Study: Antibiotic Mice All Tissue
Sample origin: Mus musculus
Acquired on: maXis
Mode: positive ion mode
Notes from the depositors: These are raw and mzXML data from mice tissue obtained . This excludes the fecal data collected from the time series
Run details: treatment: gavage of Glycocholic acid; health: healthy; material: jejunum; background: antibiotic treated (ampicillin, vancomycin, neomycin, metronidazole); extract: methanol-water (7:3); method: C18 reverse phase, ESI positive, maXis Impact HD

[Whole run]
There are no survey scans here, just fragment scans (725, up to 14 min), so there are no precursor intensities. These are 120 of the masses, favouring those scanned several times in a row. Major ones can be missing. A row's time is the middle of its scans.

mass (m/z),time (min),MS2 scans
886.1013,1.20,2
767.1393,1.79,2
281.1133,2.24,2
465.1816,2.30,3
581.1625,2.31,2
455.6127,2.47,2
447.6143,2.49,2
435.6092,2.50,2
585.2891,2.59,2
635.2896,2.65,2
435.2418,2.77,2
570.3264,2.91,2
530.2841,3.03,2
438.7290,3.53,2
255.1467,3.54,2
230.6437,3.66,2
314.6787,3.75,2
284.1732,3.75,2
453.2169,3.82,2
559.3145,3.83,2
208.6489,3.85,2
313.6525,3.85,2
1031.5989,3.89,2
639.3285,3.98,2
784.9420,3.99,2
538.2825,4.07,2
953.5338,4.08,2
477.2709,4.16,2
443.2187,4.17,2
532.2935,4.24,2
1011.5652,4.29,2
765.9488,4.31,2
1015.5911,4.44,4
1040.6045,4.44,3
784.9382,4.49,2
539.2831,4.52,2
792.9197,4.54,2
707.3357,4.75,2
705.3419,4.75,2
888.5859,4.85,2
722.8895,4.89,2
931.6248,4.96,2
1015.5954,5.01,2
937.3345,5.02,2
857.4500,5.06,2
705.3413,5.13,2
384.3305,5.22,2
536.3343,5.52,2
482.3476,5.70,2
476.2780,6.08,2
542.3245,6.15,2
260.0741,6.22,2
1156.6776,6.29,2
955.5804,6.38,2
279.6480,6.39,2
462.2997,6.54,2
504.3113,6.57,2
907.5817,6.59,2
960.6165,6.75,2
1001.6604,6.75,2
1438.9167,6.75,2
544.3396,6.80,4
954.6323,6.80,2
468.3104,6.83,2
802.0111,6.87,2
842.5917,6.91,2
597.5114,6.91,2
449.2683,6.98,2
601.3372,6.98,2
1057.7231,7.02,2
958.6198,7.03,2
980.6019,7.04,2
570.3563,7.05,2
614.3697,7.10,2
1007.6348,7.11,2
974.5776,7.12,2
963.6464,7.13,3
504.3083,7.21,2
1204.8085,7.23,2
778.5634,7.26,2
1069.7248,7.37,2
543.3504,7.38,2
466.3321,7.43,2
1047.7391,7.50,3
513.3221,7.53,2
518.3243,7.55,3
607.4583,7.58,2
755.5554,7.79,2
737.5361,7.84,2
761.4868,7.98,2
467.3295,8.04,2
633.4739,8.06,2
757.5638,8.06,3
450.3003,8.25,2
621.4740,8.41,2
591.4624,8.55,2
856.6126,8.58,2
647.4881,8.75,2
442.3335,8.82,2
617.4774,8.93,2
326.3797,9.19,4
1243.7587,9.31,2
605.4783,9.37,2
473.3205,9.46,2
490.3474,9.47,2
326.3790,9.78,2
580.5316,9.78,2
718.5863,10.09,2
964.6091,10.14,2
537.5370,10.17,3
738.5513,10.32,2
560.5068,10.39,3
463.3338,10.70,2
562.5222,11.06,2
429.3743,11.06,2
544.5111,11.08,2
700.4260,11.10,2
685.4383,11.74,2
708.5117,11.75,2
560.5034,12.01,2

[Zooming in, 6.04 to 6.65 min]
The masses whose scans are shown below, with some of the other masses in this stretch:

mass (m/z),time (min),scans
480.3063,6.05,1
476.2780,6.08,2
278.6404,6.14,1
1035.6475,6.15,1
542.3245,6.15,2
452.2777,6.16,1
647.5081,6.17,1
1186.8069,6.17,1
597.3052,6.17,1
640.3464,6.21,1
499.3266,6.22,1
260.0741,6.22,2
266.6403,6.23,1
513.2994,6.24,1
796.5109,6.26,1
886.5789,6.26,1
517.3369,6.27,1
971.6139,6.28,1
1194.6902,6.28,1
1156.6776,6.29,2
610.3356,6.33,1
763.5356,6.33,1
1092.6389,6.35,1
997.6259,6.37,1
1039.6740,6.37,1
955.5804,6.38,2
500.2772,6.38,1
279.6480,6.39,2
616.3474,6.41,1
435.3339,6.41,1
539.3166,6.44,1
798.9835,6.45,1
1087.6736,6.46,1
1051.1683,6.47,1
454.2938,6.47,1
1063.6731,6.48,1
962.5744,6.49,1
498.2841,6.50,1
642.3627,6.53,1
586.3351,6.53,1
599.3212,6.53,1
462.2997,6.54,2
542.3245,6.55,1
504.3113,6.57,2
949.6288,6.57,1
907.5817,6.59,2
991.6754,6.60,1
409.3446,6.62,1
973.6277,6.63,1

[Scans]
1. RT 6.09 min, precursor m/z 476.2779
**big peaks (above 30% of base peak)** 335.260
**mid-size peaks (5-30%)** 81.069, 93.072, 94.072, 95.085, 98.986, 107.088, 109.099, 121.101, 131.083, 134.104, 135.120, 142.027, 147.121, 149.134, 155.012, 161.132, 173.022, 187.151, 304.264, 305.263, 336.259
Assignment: Ion formula C23H43NO7P+; adduct and structure open. Likely class: Glycerophospholipids.
Peak formulas, by exact mass:
  81.069 C6H9+
  93.072 C7H9+
  95.085 C7H11+
  121.101 C9H13+
  142.027 C2H9NO4P+
  149.134 C11H17+
  161.132 C12H17+
  187.151 C14H19+
  304.264 C20H34NO+
  335.260 C21H35O3+

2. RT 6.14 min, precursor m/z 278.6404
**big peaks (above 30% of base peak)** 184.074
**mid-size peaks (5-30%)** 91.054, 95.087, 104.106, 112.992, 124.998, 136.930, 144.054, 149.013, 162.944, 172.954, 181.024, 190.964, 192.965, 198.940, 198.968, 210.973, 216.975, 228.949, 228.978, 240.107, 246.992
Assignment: No formula scored well. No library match.

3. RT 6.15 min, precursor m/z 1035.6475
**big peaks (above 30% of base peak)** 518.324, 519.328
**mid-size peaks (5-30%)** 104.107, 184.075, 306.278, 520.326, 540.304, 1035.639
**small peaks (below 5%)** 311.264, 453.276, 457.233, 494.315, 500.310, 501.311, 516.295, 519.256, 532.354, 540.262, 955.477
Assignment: Best ion formula, uncertain: C52H97N2O14P2+. Likely class: Glycerophospholipids.
Peak formulas, by exact mass:
  104.107 C5H14NO+
  306.278 C20H36NO+
  1035.639 C52H97N2O14P2+ precursor

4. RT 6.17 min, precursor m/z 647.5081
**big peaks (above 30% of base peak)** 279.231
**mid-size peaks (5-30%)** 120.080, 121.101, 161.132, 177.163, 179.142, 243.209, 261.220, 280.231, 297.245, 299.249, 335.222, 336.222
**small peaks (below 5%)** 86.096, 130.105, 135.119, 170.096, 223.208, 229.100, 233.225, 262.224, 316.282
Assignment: Best ion formula, uncertain: C36H71O9+. This scan alone may not settle the call.
Peak formulas, by exact mass:
  121.101 C9H13+
  135.119 C10H15+
  161.132 C12H17+
  177.163 C13H21+
  179.142 C12H19O+
  243.209 C18H27+
  261.220 C18H29O+
  279.231 C18H31O2+
  297.245 C18H33O3+
  335.222 C20H31O4+
Ranked candidates for C36H70O9 [M+H]+:
  O=C(O)CCCCCCCC(O)C(O)CCCCCCCCOC(=O)CCCCCCCC(O)C(O)CCCCCCCCO 10%
  other 90%

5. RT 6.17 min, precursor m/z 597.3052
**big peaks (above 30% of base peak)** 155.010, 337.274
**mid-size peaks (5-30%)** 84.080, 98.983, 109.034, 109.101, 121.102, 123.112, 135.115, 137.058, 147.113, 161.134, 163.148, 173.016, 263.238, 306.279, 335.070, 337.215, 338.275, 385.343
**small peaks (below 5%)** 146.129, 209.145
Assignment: A weak lead: LPI 18:2, C27H49O12P, [M+H]+.
Peak formulas, by exact mass:
  98.983 H4O4P+
  109.101 C8H13+
  121.102 C9H13+
  155.010 C3H8O5P+
  161.134 C12H17+
  163.148 C12H19+
  263.238 C18H31O+
  337.215 C16H34O5P+
  337.274 C21H37O3+

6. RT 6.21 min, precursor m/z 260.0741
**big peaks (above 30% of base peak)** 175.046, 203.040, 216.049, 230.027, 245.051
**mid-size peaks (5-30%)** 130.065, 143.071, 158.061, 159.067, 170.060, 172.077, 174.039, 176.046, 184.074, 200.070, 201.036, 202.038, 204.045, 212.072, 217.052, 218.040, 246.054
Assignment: Likely formula C14H13NO2S ([M+H]+, ion C14H14NO2S+).
Peak formulas, by exact mass:
  130.065 C9H8N+
  158.061 C10H8NO+
  170.060 C11H8NO+ loss of C3H6OS
  172.077 C11H10NO+ loss of C3H4OS
  174.039 C10H8NS+ loss of C4H6O2
  200.070 C12H10NO2+ loss of C2H4S
  201.036 C12H9OS+ loss of C2H5NO
  212.072 C13H10NO2+ loss of CH4S
  216.049 C12H10NOS+ loss of C2H4O
  230.027 C12H8NO2S+ loss of C2H6

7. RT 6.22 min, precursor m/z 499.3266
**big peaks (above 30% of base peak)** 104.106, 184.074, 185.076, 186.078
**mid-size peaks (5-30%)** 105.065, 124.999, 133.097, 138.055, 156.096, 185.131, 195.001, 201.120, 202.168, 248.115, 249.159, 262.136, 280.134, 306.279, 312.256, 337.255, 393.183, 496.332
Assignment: Fragments with one fitting formula: 104.106 C5H14NO+. Often a marker: 104.106 (choline); isomers are possible. No formula scored well. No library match.

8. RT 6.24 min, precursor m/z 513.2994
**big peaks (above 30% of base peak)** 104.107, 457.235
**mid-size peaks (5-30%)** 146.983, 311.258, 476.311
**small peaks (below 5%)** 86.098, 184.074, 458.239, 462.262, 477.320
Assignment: Neutral losses: C4H8 to 457.235. Fragments with one fitting formula: 104.107 C5H14NO+. Often a marker: 104.107 (choline); isomers are possible. No formula scored well. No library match.

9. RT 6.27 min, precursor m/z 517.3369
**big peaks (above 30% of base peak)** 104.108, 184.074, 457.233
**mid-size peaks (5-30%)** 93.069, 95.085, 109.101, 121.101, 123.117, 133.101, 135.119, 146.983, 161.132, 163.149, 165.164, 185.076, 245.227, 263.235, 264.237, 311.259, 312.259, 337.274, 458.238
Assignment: Best ion formula, uncertain: C24H51N2NaO6P+. This ion alone may not settle the call.
Peak formulas, by exact mass:
  104.108 C5H14NO+
  109.101 C8H13+
  123.117 C9H15+
  133.101 C10H13+
  146.983 C2H5NaO4P+
  163.149 C12H19+

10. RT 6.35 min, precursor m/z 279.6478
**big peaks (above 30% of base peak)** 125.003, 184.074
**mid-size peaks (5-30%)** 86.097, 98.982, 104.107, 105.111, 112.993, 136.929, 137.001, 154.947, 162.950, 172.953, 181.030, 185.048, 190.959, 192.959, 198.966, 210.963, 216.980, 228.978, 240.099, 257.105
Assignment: No formula scored well. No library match.

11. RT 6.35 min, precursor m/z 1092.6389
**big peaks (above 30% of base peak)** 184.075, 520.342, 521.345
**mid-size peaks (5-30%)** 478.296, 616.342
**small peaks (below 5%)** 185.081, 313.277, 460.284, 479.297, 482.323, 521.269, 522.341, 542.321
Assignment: Ion formula C56H97NNaO14P2+; adduct and structure open. This ion alone may not settle the call. Much of the strong signal is not assigned to this ion.

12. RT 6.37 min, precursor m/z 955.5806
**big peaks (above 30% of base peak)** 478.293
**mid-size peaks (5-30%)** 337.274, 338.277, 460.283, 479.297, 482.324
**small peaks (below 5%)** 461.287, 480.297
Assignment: Best ion formula, uncertain: C46H89N2O14P2+. Likely class: Glycerophospholipids.

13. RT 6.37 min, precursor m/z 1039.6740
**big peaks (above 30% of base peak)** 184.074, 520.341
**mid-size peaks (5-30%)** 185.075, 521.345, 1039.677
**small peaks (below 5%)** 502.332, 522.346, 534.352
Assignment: Best ion formula, uncertain: C52H101N2O14P2+. Much of the strong signal is not assigned to this ion.

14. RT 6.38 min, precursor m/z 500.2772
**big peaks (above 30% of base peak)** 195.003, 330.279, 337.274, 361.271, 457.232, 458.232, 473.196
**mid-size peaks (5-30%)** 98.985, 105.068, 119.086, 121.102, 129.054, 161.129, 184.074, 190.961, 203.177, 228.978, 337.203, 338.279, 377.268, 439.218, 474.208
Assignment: Likely formula C23H44NO7P ([M+Na]+, ion C23H44NNaO7P+). Likely class: Glycerophospholipids.
Peak formulas, by exact mass:
  119.086 C9H11+
  121.102 C9H13+
  195.003 C3H9NaO6P+
  361.271 C21H38NaO3+
  377.268 C21H38NaO4+
  457.232 C21H39NaO7P+ loss of C2H5N
  458.232 C20H38NNaO7P+ loss of C3H6

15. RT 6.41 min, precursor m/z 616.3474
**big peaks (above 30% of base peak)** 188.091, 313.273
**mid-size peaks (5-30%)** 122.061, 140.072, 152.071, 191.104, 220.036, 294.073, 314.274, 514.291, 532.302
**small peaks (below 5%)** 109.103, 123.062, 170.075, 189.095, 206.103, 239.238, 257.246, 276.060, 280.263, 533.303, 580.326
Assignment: Likely formula C27H54NO12P ([M+H]+, ion C27H55NO12P+). Likely class: Glycerophospholipids.
Peak formulas, by exact mass:
  122.061 C7H8NO+
  140.072 C7H10NO2+
  152.071 C8H10NO2+
  188.091 C8H14NO4+
  206.103 C8H16NO5+
  220.036 C7H11NO5P+
  280.263 C18H34NO+
  294.073 C10H17NO7P+
  313.273 C19H37O3+
  532.302 C26H47NO8P+
Ranked candidates for C27H54NO12P [M+H]+:
  CCCCCCCCCCCCCCCC(=O)OCC(O)COP(=O)(O)OCCNCC1(O)OCC(O)C(O)C1O 23%
  CCCCCCCCCCCCCCCC(=O)OC(CO)COP(=O)(O)OCCNCC1(O)OCC(O)C(O)C1O 9%
  other 68%

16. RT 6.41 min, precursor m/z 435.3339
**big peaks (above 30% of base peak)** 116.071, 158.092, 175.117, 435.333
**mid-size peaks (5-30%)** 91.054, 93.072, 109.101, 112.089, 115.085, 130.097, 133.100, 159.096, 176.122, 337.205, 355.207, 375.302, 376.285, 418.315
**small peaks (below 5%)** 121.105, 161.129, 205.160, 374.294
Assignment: Likely formula C24H42N4O3 ([M+H]+, ion C24H43N4O3+). Likely class: Carboxylic acids and derivatives.
Peak formulas, by exact mass:
  91.054 C7H7+
  93.072 C7H9+
  109.101 C8H13+
  115.085 C5H11N2O+
  116.071 C5H10NO2+
  130.097 C5H12N3O+
  133.100 C10H13+
  158.092 C6H12N3O2+
  161.129 C7H17N2O2+
  205.160 C14H21O+
  375.302 C23H39N2O2+ loss of CH4N2O
  376.285 C23H38NO3+ loss of CH5N3
  435.333 C24H43N4O3+ precursor

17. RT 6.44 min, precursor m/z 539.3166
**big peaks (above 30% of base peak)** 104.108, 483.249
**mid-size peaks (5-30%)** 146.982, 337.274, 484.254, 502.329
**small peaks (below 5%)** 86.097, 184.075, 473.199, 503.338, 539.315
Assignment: Neutral losses: C4H8 to 483.249. Fragments with one fitting formula: 104.108 C5H14NO+. Often a marker: 104.108 (choline); isomers are possible. No formula scored well. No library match.

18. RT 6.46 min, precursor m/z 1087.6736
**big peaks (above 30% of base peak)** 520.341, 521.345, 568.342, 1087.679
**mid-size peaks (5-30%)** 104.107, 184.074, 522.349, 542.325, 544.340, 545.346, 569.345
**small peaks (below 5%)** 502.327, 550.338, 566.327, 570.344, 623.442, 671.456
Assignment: Ion formula C56H101N2O14P2+; adduct and structure open. This scan alone may not settle the call. Much of the strong signal is not assigned to this ion.

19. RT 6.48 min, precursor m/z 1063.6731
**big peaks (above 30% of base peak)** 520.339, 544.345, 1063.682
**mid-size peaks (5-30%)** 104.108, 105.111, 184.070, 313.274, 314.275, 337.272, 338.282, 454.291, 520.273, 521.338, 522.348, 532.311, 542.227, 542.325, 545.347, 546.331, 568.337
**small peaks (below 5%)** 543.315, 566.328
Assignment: Best ion formula, uncertain: C52H100N2NaO14P2+. What was isolated is the M+2 isotope of that ion.

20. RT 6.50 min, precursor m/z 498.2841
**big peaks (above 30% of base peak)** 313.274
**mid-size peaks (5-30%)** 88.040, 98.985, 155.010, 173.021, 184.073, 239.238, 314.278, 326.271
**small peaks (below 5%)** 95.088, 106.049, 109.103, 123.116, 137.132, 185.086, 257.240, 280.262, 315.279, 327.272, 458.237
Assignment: A weak lead: LPS 16:0, C22H44NO9P, [M+H]+.
Peak formulas, by exact mass:
  88.040 C3H6NO2+
  98.985 H4O4P+
  155.010 C3H8O5P+
  173.021 C3H10O6P+
  184.073 C5H15NO4P+
  239.238 C16H31O+
  313.274 C19H37O3+
  326.271 C19H36NO3+

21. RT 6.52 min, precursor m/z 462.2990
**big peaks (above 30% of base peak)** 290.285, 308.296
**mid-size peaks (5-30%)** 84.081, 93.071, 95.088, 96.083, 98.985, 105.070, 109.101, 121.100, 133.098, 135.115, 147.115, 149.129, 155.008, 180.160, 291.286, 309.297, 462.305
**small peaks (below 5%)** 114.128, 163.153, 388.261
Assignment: Probably LPE O-18:3, C23H44NO6P, as [M+H]+.
Peak formulas, by exact mass:
  84.081 C5H10N+
  93.071 C7H9+
  96.083 C6H10N+
  98.985 H4O4P+
  105.070 C8H9+
  109.101 C8H13+
  121.100 C9H13+
  290.285 C20H36N+
  308.296 C20H38NO+
  388.261 C20H39NO4P+ loss of C3H6O2
  462.305 C23H45NO6P+ precursor

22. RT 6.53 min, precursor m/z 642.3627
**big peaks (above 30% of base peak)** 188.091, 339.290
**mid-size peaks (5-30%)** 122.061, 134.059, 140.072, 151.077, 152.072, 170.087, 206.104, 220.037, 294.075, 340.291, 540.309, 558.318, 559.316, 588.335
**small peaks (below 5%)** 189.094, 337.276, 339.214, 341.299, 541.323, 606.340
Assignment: Tentative formulas, best first: C29H57NO12P+, score 0.10. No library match.

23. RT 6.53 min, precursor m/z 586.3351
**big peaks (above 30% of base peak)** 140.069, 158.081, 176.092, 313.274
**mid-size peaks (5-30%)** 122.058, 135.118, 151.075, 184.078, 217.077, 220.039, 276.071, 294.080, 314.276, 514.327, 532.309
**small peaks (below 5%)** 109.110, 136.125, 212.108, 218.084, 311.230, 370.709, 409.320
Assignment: Likely formula C26H52NO11P ([M+H]+, ion C26H53NO11P+). This scan alone may not settle the call.
Peak formulas, by exact mass:
  135.118 C10H15+
  140.069 C7H10NO2+
  151.075 C9H11O2+
  158.081 C7H12NO3+
  176.092 C7H14NO4+
  184.078 C12H10NO+
  218.084 C12H12NO3+
  276.071 C10H14NO8+
  313.274 C19H37O3+
  532.309 C26H47NO8P+ loss of 3 H2O

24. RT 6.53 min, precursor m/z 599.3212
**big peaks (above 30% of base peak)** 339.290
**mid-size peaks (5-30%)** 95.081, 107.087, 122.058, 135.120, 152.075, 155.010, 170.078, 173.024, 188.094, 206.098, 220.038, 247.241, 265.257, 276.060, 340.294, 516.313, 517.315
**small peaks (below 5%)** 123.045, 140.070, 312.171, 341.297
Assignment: Probably LPI 18:1, C27H51O12P, as [M+H]+.
Peak formulas, by exact mass:
  107.087 C8H11+
  123.045 C7H7O2+
  155.010 C3H8O5P+
  247.241 C18H31+
  339.290 C21H39O3+

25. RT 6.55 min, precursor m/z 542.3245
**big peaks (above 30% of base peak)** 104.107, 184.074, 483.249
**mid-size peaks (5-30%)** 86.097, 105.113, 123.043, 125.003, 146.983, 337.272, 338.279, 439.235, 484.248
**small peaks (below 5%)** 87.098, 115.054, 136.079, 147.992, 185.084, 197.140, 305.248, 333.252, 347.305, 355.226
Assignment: Ion formula C26H50NNaO7P+; adduct and structure open. Likely class: Glycerophospholipids.
Peak formulas, by exact mass:
  86.097 C5H12N+
  104.107 C5H14NO+
  146.983 C2H5NaO4P+
  483.249 C23H41NaO7P+ loss of C3H9N
  484.248 C22H40NNaO7P+ loss of C4H10

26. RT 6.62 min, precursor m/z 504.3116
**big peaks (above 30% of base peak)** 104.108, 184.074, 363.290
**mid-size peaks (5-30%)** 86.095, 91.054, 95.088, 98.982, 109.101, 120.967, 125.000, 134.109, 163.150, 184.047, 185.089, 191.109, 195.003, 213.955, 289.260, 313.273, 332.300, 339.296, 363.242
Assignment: Best ion formula, uncertain: C25H47NO7P+. This scan alone may not settle the call.
Peak formulas, by exact mass:
  91.054 C7H7+
  95.088 C7H11+
  104.108 C5H14NO+
  109.101 C8H13+
  125.000 C2H6O4P+
  163.150 C12H19+
  184.074 C5H15NO4P+
  191.109 C12H15O2+
  313.273 C19H37O3+
  363.290 C23H39O3+

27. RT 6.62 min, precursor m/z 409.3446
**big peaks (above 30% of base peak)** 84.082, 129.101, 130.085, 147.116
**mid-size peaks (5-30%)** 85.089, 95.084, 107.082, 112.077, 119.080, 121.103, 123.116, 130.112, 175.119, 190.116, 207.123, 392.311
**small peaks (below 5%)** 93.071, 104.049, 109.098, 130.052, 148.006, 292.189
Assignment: Likely formula C24H44N2O3 ([M+H]+, ion C24H45N2O3+). Likely class: Carboxylic acids and derivatives.
Peak formulas, by exact mass:
  84.082 C5H10N+
  93.071 C7H9+
  95.084 C7H11+
  104.049 C7H6N+
  107.082 C3H11N2O2+
  112.077 C6H10NO+
  119.080 C4H11N2O2+
  121.103 C9H13+
  123.116 C9H15+
  129.101 C6H13N2O+
  147.116 C11H15+

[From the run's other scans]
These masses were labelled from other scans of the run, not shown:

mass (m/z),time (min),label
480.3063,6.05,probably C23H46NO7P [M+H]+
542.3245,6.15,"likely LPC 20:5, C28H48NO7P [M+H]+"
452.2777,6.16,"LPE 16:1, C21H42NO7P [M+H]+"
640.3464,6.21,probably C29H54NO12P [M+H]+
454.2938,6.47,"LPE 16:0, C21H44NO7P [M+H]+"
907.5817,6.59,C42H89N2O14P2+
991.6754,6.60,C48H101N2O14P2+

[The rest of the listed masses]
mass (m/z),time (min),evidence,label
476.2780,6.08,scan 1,C23H43NO7P+
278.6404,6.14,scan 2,unknown
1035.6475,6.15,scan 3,tentatively C52H97N2O14P2+
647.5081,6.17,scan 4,tentatively C36H71O9+
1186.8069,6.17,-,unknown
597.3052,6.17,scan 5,"tentatively LPI 18:2, C27H49O12P [M+H]+"
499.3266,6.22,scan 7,unknown
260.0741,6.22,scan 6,probably C14H13NO2S [M+H]+
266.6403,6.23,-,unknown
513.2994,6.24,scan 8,unknown
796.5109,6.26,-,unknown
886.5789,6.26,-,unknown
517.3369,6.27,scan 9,tentatively C24H51N2NaO6P+
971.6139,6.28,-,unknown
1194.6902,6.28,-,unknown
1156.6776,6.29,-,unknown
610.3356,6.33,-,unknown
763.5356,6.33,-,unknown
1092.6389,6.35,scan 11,probably C56H97NNaO14P2+ (the spectrum may be mixed)
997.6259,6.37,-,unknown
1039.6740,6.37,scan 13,tentatively C52H101N2O14P2+ (the spectrum may be mixed)
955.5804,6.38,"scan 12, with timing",probably [2M+H]+ of the molecule that gives 500.2772 (C23H44NO7P)
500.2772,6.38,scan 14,probably C23H44NO7P [M+Na]+
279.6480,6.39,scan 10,unknown
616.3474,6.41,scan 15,probably C27H54NO12P [M+H]+
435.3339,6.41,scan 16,probably C24H42N4O3 [M+H]+
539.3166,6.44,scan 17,unknown
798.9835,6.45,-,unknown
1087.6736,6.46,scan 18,probably C56H101N2O14P2+ (the spectrum may be mixed)
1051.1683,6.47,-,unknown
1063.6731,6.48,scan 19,perhaps an isotope peak of C52H100N2NaO14P2+
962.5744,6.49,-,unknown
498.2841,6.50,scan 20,"tentatively LPS 16:0, C22H44NO9P [M+H]+"
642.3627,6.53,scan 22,unknown
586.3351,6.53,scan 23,probably C26H52NO11P [M+H]+
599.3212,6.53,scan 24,"likely LPI 18:1, C27H51O12P [M+H]+"
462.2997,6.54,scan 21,"likely LPE O-18:3, C23H44NO6P [M+H]+"
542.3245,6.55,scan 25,C26H50NNaO7P+
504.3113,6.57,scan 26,tentatively C25H47NO7P+
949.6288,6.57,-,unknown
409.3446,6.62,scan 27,probably C24H44N2O3 [M+H]+
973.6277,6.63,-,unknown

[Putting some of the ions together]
- At 6.38 min, 2 masses probably come from one molecule, C23H44NO7P: 500.2772 [M+Na]+ and 955.5804 [2M+H]+.